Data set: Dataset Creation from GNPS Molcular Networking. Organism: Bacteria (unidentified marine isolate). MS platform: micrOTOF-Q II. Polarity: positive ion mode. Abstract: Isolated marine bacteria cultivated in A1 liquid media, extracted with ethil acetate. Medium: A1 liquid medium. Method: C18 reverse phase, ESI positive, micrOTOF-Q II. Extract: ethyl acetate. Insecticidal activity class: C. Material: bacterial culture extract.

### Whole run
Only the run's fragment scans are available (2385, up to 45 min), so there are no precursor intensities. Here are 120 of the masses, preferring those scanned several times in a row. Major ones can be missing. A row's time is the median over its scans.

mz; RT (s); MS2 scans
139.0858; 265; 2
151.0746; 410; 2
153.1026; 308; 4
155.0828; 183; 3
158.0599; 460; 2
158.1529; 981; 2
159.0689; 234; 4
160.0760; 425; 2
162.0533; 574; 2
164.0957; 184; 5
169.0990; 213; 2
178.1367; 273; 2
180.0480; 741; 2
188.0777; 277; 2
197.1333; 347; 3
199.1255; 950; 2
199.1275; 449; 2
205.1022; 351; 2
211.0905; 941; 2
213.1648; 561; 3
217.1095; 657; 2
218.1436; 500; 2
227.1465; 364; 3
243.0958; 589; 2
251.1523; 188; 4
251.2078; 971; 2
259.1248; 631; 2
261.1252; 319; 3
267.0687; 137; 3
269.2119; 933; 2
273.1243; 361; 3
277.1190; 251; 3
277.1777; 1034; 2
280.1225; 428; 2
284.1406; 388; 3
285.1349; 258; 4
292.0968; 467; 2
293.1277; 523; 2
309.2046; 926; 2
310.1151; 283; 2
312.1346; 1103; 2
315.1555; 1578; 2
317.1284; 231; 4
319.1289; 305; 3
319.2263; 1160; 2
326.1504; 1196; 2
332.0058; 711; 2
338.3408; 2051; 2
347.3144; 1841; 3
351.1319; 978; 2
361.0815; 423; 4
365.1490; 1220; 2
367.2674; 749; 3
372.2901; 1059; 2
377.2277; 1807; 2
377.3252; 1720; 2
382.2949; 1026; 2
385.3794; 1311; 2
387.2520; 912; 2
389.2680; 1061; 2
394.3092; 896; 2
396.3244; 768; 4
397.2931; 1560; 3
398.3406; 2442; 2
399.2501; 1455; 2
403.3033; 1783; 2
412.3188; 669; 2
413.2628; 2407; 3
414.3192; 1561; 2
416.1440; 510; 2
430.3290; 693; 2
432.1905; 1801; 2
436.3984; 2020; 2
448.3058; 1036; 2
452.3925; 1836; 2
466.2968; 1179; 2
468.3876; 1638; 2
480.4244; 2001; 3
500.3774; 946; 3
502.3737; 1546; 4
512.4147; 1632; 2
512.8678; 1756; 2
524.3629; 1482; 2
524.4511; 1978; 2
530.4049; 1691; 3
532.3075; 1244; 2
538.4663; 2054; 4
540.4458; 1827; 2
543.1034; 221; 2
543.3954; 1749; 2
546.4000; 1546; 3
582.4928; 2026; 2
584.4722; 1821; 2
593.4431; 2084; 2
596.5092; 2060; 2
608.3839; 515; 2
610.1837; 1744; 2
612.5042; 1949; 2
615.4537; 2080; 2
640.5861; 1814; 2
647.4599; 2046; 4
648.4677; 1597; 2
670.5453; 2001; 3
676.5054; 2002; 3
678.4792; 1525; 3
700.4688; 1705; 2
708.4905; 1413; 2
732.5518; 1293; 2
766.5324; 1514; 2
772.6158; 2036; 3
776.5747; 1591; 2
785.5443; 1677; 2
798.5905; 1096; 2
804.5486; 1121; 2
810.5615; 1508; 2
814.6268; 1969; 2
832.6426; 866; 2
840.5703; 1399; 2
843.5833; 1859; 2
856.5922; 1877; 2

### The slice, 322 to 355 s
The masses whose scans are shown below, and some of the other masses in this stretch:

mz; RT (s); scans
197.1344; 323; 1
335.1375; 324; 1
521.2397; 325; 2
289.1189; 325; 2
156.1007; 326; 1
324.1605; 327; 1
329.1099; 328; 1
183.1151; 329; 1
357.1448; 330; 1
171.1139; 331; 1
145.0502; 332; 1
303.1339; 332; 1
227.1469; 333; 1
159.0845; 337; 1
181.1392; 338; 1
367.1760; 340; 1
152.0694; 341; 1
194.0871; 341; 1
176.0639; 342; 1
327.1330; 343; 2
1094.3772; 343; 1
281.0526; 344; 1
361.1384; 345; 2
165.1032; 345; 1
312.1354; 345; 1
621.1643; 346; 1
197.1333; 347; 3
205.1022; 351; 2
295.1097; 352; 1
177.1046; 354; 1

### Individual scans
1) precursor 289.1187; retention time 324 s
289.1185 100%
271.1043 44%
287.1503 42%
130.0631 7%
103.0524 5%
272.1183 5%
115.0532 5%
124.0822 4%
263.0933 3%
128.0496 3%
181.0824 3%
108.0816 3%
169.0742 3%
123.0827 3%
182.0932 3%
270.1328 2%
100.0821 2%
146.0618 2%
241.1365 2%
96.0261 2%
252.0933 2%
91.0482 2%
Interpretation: Ion C15H17N2O4+, likely [M+H]+ of C15H16N2O4; structure open. Estimated probability 0.87.
Peaks:
- 289.1185 precursor
- 271.1043 C15H15N2O3+ loss of H2O
- 169.0742 C11H9N2+
- 128.0496 C9H6N+
- 115.0532 C9H7+

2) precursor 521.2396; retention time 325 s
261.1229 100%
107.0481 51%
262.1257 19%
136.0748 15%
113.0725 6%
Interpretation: The ion is C28H33N4O6+. Estimated probability 1.00. Class: Carboxylic acids and derivatives.
Peaks:
- 261.1229 C14H17N2O3+
- 136.0748 C8H10NO+
- 107.0481 C7H7O+

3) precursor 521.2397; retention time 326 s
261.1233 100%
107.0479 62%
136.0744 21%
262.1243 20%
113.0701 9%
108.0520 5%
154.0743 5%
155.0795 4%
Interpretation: The ion is C28H33N4O6+. Estimated probability 1.00. Class: Carboxylic acids and derivatives.
Peaks:
- 261.1233 C14H17N2O3+
- 155.0795 C7H11N2O2+
- 136.0744 C8H10NO+
- 113.0701 C5H9N2O+
- 107.0479 C7H7O+

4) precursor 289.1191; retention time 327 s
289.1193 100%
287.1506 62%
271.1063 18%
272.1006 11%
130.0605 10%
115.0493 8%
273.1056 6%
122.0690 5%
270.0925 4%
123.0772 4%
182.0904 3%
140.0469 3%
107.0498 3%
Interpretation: Ion formula probably C15H17N2O4+. This scan alone may not settle the call.

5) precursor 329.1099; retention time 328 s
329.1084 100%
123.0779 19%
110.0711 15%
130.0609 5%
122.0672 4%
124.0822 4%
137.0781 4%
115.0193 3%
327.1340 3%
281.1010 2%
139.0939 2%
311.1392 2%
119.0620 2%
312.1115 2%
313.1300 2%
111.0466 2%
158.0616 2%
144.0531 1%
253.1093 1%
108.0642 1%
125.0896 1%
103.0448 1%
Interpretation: Ion formula probably C15H18N2NaO5+. Another ion of the same compound would help confirm this. Estimated probability 0.63.
Peaks:
- 329.1084 precursor
- 130.0609 C7H9NNa+
- 123.0779 C6H12NaO+
- 108.0642 C3H10NO3+

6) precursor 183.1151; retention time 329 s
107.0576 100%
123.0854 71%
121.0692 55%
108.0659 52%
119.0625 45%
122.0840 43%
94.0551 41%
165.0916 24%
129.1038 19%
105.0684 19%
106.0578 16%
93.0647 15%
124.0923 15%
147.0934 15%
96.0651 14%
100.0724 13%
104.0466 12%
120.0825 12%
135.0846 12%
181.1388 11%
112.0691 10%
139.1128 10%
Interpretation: Precursor loses 2 H2O to 147.0934, C6H6 to 105.0684. No confident formula. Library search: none.

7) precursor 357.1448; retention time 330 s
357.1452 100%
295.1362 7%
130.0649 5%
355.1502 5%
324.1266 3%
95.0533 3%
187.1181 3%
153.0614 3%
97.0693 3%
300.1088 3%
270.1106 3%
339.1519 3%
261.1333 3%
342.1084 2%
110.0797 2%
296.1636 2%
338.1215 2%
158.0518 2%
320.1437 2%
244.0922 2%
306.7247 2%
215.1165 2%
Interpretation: Fragments with one fitting formula: 130.0649 C9H8N+. Commonly read as 130.0649 (indole methylene), though other structures fit. No confident formula. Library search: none.

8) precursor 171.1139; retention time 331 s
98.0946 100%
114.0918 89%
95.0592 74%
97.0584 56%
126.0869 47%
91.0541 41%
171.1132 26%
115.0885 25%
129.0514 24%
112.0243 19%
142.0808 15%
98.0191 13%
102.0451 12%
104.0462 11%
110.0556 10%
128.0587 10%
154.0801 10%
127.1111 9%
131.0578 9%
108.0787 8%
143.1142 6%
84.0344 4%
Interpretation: Fragments with one fitting formula: 114.0918 C6H12NO+, 91.0541 C7H7+. Commonly read as 91.0541 (benzyl or tropylium), though other structures fit. No confident formula. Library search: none.

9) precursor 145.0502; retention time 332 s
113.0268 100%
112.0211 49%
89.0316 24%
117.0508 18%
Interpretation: Ion formula probably C6H9O4+. Some main peaks are unassigned, so the spectrum may be mixed.

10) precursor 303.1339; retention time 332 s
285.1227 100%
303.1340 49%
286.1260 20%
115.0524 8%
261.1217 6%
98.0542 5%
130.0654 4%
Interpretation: Precursor loses H2O to 285.1227. Candidate ion formulas, none certain: C16H19N2O4+, score 0.87. The first would be C16H18N2O4 as [M+H]+. Under C16H19N2O4+: fragment formulas: 285.1227 C16H17N2O3+, 261.1217 C14H17N2O3+, 130.0654 C9H8N+. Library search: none.

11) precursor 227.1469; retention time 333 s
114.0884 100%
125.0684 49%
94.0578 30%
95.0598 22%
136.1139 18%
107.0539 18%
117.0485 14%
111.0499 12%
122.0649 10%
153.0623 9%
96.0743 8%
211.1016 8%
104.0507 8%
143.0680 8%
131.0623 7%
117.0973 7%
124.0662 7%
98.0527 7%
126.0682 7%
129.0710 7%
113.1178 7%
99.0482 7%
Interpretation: No confident formula. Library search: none.

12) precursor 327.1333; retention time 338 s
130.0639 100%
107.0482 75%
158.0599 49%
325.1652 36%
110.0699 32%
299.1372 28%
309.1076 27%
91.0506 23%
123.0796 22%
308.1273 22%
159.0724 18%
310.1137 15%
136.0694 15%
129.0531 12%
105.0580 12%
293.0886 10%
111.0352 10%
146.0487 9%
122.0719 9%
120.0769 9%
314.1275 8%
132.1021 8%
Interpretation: Ion formula probably C18H19N2O4+. Estimated probability 0.69.
Peaks:
- 299.1372 C17H19N2O3+ loss of CO
- 293.0886 C17H13N2O3+
- 158.0599 C10H8NO+
- 130.0639 C9H8N+
- 129.0531 C6H9O3+
- 123.0796 C8H11O+
- 107.0482 C7H7O+
- 105.0580 C7H7N+•
- 91.0506 C2H7N2O2+

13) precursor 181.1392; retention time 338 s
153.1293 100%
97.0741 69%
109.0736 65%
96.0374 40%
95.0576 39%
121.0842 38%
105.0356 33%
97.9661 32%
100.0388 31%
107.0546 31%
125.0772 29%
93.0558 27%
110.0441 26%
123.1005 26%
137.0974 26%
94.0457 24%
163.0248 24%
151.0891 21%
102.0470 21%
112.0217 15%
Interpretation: Fragments with one fitting formula: 121.0842 C5H13O3+. No confident formula. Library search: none.

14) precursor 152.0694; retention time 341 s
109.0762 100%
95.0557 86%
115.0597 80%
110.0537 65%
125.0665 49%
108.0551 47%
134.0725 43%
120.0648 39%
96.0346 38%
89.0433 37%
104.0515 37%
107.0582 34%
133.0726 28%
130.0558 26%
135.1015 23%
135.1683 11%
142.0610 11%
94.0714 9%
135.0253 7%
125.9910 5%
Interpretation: No confident formula. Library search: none.

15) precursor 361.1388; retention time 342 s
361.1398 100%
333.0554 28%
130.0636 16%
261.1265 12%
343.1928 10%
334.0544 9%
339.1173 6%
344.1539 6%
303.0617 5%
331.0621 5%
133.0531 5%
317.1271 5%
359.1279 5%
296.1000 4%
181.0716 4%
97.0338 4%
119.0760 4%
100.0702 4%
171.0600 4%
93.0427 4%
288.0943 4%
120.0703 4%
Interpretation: No confident formula. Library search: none.

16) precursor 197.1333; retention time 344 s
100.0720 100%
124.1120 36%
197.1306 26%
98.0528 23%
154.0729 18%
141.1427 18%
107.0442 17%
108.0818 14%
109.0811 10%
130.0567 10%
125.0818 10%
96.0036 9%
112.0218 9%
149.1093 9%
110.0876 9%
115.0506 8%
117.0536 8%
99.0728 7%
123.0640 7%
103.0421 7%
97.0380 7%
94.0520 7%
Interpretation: No confident formula. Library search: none.

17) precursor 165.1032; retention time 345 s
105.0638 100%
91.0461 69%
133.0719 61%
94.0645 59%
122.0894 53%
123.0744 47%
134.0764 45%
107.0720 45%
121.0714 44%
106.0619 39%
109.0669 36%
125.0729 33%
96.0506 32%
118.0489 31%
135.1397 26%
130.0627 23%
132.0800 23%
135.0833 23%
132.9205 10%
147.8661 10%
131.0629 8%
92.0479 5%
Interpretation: Fragments with one fitting formula: 132.0800 C9H10N+, 94.0645 C6H8N+. No confident formula. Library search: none.

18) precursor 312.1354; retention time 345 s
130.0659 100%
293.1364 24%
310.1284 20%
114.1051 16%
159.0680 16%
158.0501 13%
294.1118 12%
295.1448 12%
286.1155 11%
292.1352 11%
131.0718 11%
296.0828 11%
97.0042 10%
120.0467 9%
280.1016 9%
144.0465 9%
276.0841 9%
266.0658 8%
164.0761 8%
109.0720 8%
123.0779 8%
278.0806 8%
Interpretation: No confident formula. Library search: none.

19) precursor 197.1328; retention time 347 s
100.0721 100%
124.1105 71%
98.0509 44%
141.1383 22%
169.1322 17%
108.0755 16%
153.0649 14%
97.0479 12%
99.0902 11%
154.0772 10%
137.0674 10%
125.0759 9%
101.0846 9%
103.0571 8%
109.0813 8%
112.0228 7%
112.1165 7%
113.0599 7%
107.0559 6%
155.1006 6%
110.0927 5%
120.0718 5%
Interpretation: No confident formula. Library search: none.

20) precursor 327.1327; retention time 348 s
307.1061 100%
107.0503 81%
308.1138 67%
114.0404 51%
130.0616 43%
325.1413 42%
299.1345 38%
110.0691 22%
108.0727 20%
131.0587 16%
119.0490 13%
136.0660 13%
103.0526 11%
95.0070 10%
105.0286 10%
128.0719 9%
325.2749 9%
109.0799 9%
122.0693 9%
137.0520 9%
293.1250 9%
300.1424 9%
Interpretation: Precursor loses CO to 299.1345. No confident formula. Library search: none.

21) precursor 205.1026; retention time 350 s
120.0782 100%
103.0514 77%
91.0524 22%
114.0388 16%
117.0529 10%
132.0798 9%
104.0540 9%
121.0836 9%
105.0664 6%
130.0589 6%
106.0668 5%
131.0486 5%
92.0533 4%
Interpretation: Precursor loses C3H9NO2 to 114.0388. No confident formula. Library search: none.

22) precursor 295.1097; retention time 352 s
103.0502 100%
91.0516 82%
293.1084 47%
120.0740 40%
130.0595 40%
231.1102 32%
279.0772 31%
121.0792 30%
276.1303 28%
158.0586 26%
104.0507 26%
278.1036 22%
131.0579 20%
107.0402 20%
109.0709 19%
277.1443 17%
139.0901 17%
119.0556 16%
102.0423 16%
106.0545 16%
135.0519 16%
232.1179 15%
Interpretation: No confident formula. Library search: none.

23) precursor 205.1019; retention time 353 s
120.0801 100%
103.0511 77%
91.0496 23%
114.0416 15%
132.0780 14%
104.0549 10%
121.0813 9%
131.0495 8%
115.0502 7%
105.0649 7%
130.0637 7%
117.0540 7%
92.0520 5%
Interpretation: No confident formula. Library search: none.

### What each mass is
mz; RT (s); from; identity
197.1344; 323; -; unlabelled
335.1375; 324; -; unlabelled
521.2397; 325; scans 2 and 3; C28H33N4O6+
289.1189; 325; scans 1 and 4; probably C15H16N2O4 [M+H]+
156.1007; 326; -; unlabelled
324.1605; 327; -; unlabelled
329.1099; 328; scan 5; tentatively C15H18N2NaO5+
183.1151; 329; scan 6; unlabelled
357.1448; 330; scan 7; unlabelled
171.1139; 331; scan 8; unlabelled
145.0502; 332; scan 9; tentatively C6H9O4+ (the spectrum may be mixed)
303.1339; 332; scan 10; unlabelled
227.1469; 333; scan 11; unlabelled
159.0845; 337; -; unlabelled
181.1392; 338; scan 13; unlabelled
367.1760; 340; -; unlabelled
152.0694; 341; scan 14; unlabelled
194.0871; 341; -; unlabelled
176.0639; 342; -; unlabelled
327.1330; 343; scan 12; tentatively C18H19N2O4+
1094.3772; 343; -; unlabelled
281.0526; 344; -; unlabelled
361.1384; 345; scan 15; unlabelled
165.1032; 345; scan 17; unlabelled
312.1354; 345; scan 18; unlabelled
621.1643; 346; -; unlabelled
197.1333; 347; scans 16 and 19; unlabelled
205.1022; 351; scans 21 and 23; unlabelled
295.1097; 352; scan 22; unlabelled
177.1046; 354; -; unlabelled